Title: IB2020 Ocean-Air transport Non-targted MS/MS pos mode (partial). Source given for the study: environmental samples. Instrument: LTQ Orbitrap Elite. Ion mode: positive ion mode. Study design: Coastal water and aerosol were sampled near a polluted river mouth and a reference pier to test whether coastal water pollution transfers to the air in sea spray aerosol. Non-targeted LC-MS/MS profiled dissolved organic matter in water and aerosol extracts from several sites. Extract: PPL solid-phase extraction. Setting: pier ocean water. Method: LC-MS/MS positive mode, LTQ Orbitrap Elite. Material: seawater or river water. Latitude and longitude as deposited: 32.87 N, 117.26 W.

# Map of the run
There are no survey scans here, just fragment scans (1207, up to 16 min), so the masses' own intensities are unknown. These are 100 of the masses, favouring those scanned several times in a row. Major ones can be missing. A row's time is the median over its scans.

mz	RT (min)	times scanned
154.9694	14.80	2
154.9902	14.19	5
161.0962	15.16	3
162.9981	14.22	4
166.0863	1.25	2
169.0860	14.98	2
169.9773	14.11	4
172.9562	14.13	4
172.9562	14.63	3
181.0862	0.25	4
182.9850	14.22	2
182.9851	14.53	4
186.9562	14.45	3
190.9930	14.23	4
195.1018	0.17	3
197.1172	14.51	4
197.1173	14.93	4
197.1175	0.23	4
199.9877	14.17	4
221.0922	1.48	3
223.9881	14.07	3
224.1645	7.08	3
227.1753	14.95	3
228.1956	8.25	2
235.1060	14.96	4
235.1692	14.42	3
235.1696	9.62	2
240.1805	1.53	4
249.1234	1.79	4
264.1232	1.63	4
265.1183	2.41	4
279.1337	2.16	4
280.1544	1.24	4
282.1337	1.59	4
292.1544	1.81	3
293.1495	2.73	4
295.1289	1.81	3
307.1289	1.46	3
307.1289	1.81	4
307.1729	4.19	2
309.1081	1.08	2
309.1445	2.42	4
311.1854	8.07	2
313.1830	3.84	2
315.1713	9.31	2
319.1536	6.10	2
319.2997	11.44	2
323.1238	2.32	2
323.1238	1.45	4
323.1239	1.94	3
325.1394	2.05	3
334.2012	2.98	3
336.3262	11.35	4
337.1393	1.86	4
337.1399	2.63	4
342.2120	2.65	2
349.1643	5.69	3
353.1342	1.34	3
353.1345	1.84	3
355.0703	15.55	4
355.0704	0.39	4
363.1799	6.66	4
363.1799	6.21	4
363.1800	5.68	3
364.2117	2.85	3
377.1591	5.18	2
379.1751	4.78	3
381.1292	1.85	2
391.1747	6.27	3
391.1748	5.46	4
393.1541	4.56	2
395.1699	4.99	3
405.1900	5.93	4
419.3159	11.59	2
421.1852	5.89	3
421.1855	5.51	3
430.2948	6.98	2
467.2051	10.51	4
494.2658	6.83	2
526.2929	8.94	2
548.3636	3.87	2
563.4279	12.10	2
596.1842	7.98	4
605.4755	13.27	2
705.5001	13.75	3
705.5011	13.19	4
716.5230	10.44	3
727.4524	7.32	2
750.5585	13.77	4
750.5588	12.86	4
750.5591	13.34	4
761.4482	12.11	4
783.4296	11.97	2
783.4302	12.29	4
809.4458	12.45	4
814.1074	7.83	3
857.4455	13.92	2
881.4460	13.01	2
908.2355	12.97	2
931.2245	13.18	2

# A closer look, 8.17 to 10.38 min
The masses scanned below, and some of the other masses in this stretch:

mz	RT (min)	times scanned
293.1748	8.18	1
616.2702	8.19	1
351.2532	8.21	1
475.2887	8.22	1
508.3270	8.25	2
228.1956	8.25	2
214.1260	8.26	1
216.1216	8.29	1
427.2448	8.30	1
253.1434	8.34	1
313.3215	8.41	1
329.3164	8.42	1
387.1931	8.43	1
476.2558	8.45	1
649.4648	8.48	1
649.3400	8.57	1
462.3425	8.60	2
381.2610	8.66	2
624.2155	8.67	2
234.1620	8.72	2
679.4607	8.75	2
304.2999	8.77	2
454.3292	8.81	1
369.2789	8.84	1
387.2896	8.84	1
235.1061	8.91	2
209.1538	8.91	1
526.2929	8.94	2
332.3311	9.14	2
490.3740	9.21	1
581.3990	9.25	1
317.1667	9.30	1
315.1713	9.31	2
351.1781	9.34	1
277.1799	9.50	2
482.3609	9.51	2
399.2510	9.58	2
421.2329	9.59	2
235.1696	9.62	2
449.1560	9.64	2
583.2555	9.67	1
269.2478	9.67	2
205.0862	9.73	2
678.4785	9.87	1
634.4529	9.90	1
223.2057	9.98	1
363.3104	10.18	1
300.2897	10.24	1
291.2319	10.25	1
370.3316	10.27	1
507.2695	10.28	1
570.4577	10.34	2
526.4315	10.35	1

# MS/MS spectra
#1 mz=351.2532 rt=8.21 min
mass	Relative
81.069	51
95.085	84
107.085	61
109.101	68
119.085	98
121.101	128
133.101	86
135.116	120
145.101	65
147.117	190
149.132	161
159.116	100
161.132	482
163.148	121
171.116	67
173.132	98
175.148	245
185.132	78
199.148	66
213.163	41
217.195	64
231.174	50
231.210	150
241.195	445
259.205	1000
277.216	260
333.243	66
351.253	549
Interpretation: Likely the lipid MG 18:4 (C21H34O4, [M+H]+).
Fragment ions:
  351.253 precursor
  277.216 C18H29O2+ (loss of C3H6O2)
  259.205 C18H27O+ (loss of C3H8O3)
  241.195 C18H25+
  231.210 C17H27+ (loss of C4H8O4)
  231.174 C16H23O+ (loss of C5H12O3)
  217.195 C16H25+ (loss of C5H10O4)
  185.132 C14H17+
  175.148 C13H19+ (loss of C8H16O4)
  173.132 C13H17+ (loss of C8H18O4)
  171.116 C13H15+
  163.148 C12H19+ (loss of C9H16O4)
  161.132 C12H17+ (loss of C9H18O4)
  159.116 C12H15+ (loss of C9H20O4)
  149.132 C11H17+
  147.117 C11H15+
  145.101 C11H13+
  135.116 C10H15+
  133.101 C10H13+
  121.101 C9H13+
  119.085 C9H11+
  109.101 C8H13+
  107.085 C8H11+
  95.085 C7H11+
  81.069 C6H9+

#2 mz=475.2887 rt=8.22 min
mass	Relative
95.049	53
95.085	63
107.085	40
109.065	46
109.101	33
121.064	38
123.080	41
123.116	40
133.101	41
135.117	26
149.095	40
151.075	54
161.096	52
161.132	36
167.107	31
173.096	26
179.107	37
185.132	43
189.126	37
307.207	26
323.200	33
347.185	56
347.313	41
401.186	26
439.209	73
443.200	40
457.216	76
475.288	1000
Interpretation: Ion formula probably C22H44NaO9+. Another ion of the same compound would help confirm this.
Fragment ions:
  475.288 precursor
  189.126 C13H17O+
  185.132 C14H17+
  179.107 C11H15O2+
  173.096 C12H13O+
  161.132 C12H17+
  161.096 C11H13O+
  151.075 C9H11O2+
  149.095 C10H13O+
  135.117 C10H15+
  133.101 C10H13+
  123.116 C9H15+
  123.080 C8H11O+
  121.064 C8H9O+
  109.101 C8H13+
  109.065 C7H9O+
  107.085 C8H11+
  95.085 C7H11+
  95.049 C6H7O+

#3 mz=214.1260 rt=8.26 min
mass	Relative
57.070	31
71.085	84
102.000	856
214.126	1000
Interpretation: C11H19NOS, seen as [M+H]+; assigned to Octhilinone, CCCCCCCCn1sccc1=O.
Fragment ions:
  214.126 precursor
  102.000 C3H4NOS+ (loss of C8H16)
  71.085 C5H11+ from *CCCCC
Ranked candidates for C11H19NOS [M+H]+:
  0.97 Octhilinone, CCCCCCCCn1sccc1=O
  0.03 not listed

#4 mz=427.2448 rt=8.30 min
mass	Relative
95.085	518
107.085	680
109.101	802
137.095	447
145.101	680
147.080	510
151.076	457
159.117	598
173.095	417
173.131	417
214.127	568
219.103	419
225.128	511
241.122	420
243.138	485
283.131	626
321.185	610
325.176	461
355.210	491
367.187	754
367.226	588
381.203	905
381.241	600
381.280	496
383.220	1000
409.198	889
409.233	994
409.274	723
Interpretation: Appears at about the same time as scan 3, and together they fit one molecule, C11H19NOS, as [M+H]+ there and [2M+H]+ here. Going by this scan only: Ion formula probably C24H36NaO5+.
Fragment ions:
  409.233 C24H34NaO4+ (loss of H2O)
  381.203 C22H30NaO4+ (loss of C2H6O)
  367.226 C24H31O3+
  367.187 C21H28NaO4+ (loss of C3H8O)
  325.176 C19H26NaO3+ (loss of C5H10O2)
  321.185 C22H25O2+
  243.138 C16H19O2+ (loss of C8H17NaO3)
  241.122 C16H17O2+
  225.128 C16H17O+
  173.131 C13H17+
  173.095 C12H13O+
  159.117 C12H15+
  151.076 C9H11O2+
  147.080 C10H11O+
  145.101 C11H13+
  137.095 C9H13O+
  109.101 C8H13+
  107.085 C8H11+
  95.085 C7H11+

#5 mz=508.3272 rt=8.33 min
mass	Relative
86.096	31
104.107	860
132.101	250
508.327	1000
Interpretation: [M+H]+ of C28H45NO7; probably CCC=CCC=CCC=CCC=CCC=CCC(=O)OCC(O)COC(OCC[N+](C)(C)C)C(=O)[O-] or a near isomer.
Fragment ions:
  508.327 precursor
  132.101 C6H14NO2+
  104.107 C5H14NO+

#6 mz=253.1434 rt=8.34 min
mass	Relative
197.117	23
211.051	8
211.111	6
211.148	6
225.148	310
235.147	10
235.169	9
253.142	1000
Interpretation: Ion formula probably C14H21O4+.
Fragment ions:
  253.142 precursor
  225.148 C13H21O3+ (loss of CO)
  197.117 C11H17O3+ (loss of C3H4O)

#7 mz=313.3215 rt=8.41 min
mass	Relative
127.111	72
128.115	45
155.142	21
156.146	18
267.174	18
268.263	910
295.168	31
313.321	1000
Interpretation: [M+H]+ of C19H40N2O; a weak lead is N-[3-(dimethylamino)propyl]tetradecanamide, CCCCCCCCCCCCCC(=O)NCCCN(C)C or something close to it.
Fragment ions:
  313.321 precursor
  268.263 C17H34NO+ (loss of C2H7N)
  127.111 C8H15O+ (loss of C11H26N2)

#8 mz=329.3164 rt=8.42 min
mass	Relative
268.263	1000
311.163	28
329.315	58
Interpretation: [M+H]+ of C19H40N2O2; a weak lead is N,N-dimethyl-3-(tetradecanoylamino)propan-1-amine oxide, CCCCCCCCCCCCCC(=O)NCCC[N+](C)(C)[O-] or something close to it.
Fragment ions:
  329.315 precursor
  268.263 C17H34NO+ (loss of C2H7NO)

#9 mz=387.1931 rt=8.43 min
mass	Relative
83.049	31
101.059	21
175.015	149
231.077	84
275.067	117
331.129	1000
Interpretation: Precursor loses C4H8 to 331.129. Tentative formulas, best first: C19H32O6P+, score 0.58; C24H28NaO3+, score 0.10. Under C19H32O6P+: fragment formulas: 331.129 C15H24O6P+, 275.067 C11H16O6P+, 231.077 C10H16O4P+, 175.015 C6H8O4P+.

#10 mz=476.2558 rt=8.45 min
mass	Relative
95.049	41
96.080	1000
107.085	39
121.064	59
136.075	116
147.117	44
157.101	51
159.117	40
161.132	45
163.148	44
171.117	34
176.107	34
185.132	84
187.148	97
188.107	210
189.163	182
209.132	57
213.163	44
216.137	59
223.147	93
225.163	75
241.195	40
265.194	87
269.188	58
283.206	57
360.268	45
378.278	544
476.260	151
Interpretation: Precursor loses H3PO4 to 378.278. Low-mass fragments fit 157.101 C12H13+, 136.075 C8H10NO+, 121.064 C8H9O+, 96.080 C6H10N+. Tentative formulas, best first: C26H39NO5P+, score 0.29.

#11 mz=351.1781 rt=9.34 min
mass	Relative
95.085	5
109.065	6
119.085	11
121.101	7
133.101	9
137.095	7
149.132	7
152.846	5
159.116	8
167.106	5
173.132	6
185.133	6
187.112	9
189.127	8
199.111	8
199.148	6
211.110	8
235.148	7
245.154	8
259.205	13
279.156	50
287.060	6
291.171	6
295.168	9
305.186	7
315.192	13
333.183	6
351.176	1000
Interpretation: Ion formula probably C17H28NaO6+.
Fragment ions:
  351.176 precursor
  279.156 C14H24NaO4+ (loss of C3H4O2)
  245.154 C16H21O2+
  211.110 C15H15O+
  199.148 C15H19+
  199.111 C14H15O+
  189.127 C13H17O+
  187.112 C13H15O+
  173.132 C13H17+
  167.106 C10H15O2+ (loss of C7H13NaO4)
  159.116 C12H15+
  149.132 C11H17+
  137.095 C9H13O+
  133.101 C10H13+
  121.101 C9H13+
  119.085 C9H11+
  109.065 C7H9O+
  95.085 C7H11+

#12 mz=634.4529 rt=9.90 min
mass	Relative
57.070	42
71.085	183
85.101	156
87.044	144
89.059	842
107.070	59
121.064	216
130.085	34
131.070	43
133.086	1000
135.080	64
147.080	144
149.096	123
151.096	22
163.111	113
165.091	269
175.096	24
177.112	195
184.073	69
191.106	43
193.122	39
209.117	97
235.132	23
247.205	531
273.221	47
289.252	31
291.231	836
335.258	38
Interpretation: Putatively Nonoxynol-9 (C33H60O10, [M+NH4]+): CCCCCCCCCc1ccc(OCCOCCOCCOCCOCCOCCOCCOCCOCCO)cc1.
Fragment ions:
  335.258 C21H35O3+ from *CCOCCOCCOc1ccc(CCCCCCCCC)cc1
  291.231 C19H31O2+ from *CCOCCOc1ccc(CCCCCCCCC)cc1
  273.221 C19H29O+
  247.205 C17H27O+ from *CCOc1ccc(CCCCCCCCC)cc1
  209.117 C12H17O3+
  193.122 C12H17O2+
  191.106 C12H15O2+
  177.112 C8H17O4+ from *CCOCCOCCOCCO
  175.096 C8H15O4+
  165.091 C10H13O2+
  163.111 C11H15O+
  149.096 C10H13O+
  147.080 C10H11O+
  135.080 C9H11O+
  133.086 C6H13O3+ from *CCOCCOCCO
  131.070 C6H11O3+
  121.064 C8H9O+
  107.070 C4H11O3+ from *OCCOCCO
  89.059 C4H9O2+ from *CCOCCO
  87.044 C4H7O2+
  85.101 C6H13+ from *CCCCCC
  71.085 C5H11+ from *CCCCC
  57.070 C4H9+ from *CCCC

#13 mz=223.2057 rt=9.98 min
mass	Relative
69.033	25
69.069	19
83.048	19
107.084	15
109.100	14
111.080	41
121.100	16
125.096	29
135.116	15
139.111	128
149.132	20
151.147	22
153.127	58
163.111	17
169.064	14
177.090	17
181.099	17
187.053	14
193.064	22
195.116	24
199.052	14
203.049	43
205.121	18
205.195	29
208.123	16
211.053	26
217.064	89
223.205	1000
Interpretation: Likely formula C15H26O ([M+H]+, ion C15H27O+).
Fragment ions:
  223.205 precursor
  205.195 C15H25+ (loss of H2O)
  153.127 C10H17O+ (loss of C5H10)
  151.147 C11H19+ (loss of C4H8O)
  149.132 C11H17+ (loss of C4H10O)
  139.111 C9H15O+ (loss of C6H12)
  135.116 C10H15+ (loss of C5H12O)
  125.096 C8H13O+ (loss of C7H14)
  121.100 C9H13+ (loss of C6H14O)
  111.080 C7H11O+ (loss of C8H16)
  109.100 C8H13+ (loss of C7H14O)
  107.084 C8H11+ (loss of C7H16O)
  83.048 C5H7O+ (loss of C10H20)
  69.069 C5H9+ (loss of C10H18O)
  69.033 C4H5O+ (loss of C11H22)

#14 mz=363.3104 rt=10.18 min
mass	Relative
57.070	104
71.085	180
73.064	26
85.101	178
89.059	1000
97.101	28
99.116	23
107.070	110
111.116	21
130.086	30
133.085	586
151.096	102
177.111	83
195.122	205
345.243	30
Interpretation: Putatively 3,6,9,12-Tetraoxatetracosan-1-ol (C20H42O5, [M+H]+): CCCCCCCCCCCCOCCOCCOCCOCCO The spectrum does not place double bonds or branches.
Fragment ions:
  195.122 C8H19O5+ (loss of C12H24)
  151.096 C6H15O4+
  111.116 C8H15+
  107.070 C4H11O3+
  99.116 C7H15+
  97.101 C7H13+
  85.101 C6H13+
  73.064 C4H9O+
  71.085 C5H11+
  57.070 C4H9+

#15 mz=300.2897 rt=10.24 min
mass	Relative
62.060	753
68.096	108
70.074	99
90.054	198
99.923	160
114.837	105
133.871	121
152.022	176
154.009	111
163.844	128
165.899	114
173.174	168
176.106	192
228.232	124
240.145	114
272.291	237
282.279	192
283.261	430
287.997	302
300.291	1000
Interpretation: [M+H]+ of NAE 16:0, C18H37NO2 (rule-based lipid annotation).
Fragment ions:
  300.291 precursor
  283.261 C18H35O2+ (loss of NH3)
  282.279 C18H36NO+ (loss of H2O)
  228.232 C14H30NO+ (loss of C4H8O)
  90.054 C3H8NO2+
  62.060 C2H8NO+

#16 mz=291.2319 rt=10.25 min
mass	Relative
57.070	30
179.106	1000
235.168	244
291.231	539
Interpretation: Likely formula C19H30O2 ([M+H]+, ion C19H31O2+).
Fragment ions:
  291.231 precursor
  235.168 C15H23O2+ (loss of C4H8)
  179.106 C11H15O2+ (loss of C8H16)
Ranked candidates for C19H30O2 [M+H]+:
  0.10 1-(3,5-ditert-butyl-4-hydroxyphenyl)pentan-1-one, CCCCC(=O)c1cc(C(C)(C)C)c(O)c(C(C)(C)C)c1
  0.90 not listed

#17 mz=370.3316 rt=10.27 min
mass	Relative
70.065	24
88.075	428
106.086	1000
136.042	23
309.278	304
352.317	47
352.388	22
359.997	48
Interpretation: [M+H]+ of FA 18:1 amide of diethanolamine, C22H43NO3.
Fragment ions:
  309.278 C20H37O2+ (loss of C2H7NO)
  106.086 C4H12NO2+
  88.075 C4H10NO+

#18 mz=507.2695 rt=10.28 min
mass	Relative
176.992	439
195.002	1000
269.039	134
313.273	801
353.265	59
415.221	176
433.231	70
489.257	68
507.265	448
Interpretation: [M+Na]+ of LPG 16:0, C22H45O9P.
Fragment ions:
  507.265 precursor
  489.257 C22H43NaO8P+ (loss of H2O)
  433.231 C19H39NaO7P+ (loss of C3H6O2)
  415.221 C19H37NaO6P+ (loss of C3H8O3)
  353.265 C19H38NaO4+ (loss of C3H7O5P)
  313.273 C19H37O3+ (loss of C3H8NaO6P)
  269.039 C6H15NaO8P+
  195.002 C3H9NaO6P+
  176.992 C3H7NaO5P+

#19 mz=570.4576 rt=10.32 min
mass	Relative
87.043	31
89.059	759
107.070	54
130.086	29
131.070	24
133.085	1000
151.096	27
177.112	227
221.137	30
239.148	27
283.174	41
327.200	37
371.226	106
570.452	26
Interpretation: Likely formula C29H60O9 ([M+NH4]+, ion C29H64NO9+).
Fragment ions:
  570.452 precursor
  371.226 C16H35O9+ (loss of C13H29N)
  283.174 C12H27O7+
  177.112 C8H17O4+
  133.085 C6H13O3+
  107.070 C4H11O3+
  89.059 C4H9O2+
Ranked candidates for C29H60O9 [M+NH4]+:
  0.26 CCCCCCCCCCCC(C)OCCOCCOCCOCCOCCOCCOCCOCCO
  0.14 CCCCCCCCCCCCCOCCOCCOCCOCCOCCOCCOCCOCCO
  0.04 CCCCCCCCCCC(CC)OCCOCCOCCOCCOCCOCCOCCOCCO (in silico)
  0.03 CCCCCCC(CCCCCC)OCCOCCOCCOCCOCCOCCOCCOCCO (in silico)
  0.53 not listed

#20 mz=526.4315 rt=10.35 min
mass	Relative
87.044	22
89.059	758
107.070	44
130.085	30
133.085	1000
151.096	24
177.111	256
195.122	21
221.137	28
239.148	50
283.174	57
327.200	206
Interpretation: Likely formula C27H56O8 ([M+NH4]+, ion C27H60NO8+).
Fragment ions:
  327.200 C14H31O8+ (loss of C13H29N)
  283.174 C12H27O7+
  239.148 C10H23O6+
  107.070 C4H11O3+
Ranked candidates for C27H56O8 [M+NH4]+:
  0.19 CCCCCCCCCCCCCOCCOCCOCCOCCOCCOCCOCCO
  0.10 CCCCCCCCCCCC(C)OCCOCCOCCOCCOCCOCCOCCO (in silico)
  0.71 not listed

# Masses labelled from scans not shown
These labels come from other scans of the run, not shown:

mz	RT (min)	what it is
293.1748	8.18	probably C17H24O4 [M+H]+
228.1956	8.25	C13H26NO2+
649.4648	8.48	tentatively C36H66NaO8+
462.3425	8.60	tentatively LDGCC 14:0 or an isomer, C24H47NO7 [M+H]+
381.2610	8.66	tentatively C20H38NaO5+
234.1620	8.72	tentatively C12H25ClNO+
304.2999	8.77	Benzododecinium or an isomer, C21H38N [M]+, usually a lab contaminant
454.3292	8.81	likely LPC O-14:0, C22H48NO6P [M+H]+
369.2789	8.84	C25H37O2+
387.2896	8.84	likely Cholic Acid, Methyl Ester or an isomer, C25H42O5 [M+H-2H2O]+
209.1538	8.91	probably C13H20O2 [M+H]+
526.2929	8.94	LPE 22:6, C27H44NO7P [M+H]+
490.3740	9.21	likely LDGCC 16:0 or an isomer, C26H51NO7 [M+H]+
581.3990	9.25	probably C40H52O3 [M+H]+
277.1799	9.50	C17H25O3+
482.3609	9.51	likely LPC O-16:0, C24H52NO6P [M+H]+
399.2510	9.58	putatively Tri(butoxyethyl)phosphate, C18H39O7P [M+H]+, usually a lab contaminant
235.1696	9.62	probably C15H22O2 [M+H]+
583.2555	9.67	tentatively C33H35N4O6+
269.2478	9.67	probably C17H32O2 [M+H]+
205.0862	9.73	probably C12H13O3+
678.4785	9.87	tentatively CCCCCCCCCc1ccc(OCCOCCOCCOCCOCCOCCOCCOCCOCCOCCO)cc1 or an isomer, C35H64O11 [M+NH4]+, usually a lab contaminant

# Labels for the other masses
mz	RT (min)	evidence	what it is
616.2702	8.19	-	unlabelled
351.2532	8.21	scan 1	likely MG 18:4, C21H34O4 [M+H]+
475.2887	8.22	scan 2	tentatively C22H44NaO9+
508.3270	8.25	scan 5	likely CCC=CCC=CCC=CCC=CCC=CCC(=O)OCC(O)COC(OCC[N+](C)(C)C)C(=O)[O-] or an isomer, C28H45NO7 [M+H]+
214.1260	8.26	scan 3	Octhilinone, C11H19NOS [M+H]+, usually a lab contaminant
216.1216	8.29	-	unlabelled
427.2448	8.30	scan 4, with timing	tentatively C24H36NaO5+, though it may just be [2M+H]+ of the molecule that gives 214.1260 (Octhilinone), usually a lab contaminant
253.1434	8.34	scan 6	tentatively C14H21O4+
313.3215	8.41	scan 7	tentatively N-[3-(dimethylamino)propyl]tetradecanamide or an isomer, C19H40N2O [M+H]+, usually a lab contaminant
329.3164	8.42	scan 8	tentatively N,N-dimethyl-3-(tetradecanoylamino)propan-1-amine oxide or an isomer, C19H40N2O2 [M+H]+, usually a lab contaminant
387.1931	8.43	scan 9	unlabelled
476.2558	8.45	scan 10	unlabelled
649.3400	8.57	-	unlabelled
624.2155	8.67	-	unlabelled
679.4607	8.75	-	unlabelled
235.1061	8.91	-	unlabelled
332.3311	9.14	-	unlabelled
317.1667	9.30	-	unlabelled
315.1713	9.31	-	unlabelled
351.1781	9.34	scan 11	tentatively C17H28NaO6+
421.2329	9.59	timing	probably [M+Na]+ of the molecule that gives 399.2510 (putatively Tri(butoxyethyl)phosphate), usually a lab contaminant
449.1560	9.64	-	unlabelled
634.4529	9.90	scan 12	putatively Nonoxynol-9, C33H60O10 [M+NH4]+, usually a lab contaminant
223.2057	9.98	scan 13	probably C15H26O [M+H]+
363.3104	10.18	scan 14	putatively 3,6,9,12-Tetraoxatetracosan-1-ol or an isomer, C20H42O5 [M+H]+, usually a lab contaminant
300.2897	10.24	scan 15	NAE 16:0, C18H37NO2 [M+H]+
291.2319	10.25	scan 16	probably C19H30O2 [M+H]+
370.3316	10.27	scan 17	FA 18:1 amide of diethanolamine, C22H43NO3 [M+H]+, usually a lab contaminant
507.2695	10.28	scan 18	LPG 16:0, C22H45O9P [M+Na]+
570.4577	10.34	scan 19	probably C29H60O9 [M+NH4]+
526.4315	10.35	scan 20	probably C27H56O8 [M+NH4]+

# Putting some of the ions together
- At 9.58 min, 2 masses probably come from one molecule, putatively Tri(butoxyethyl)phosphate (C18H39O7P), usually a lab contaminant: 399.2510 [M+H]+ and 421.2329 [M+Na]+.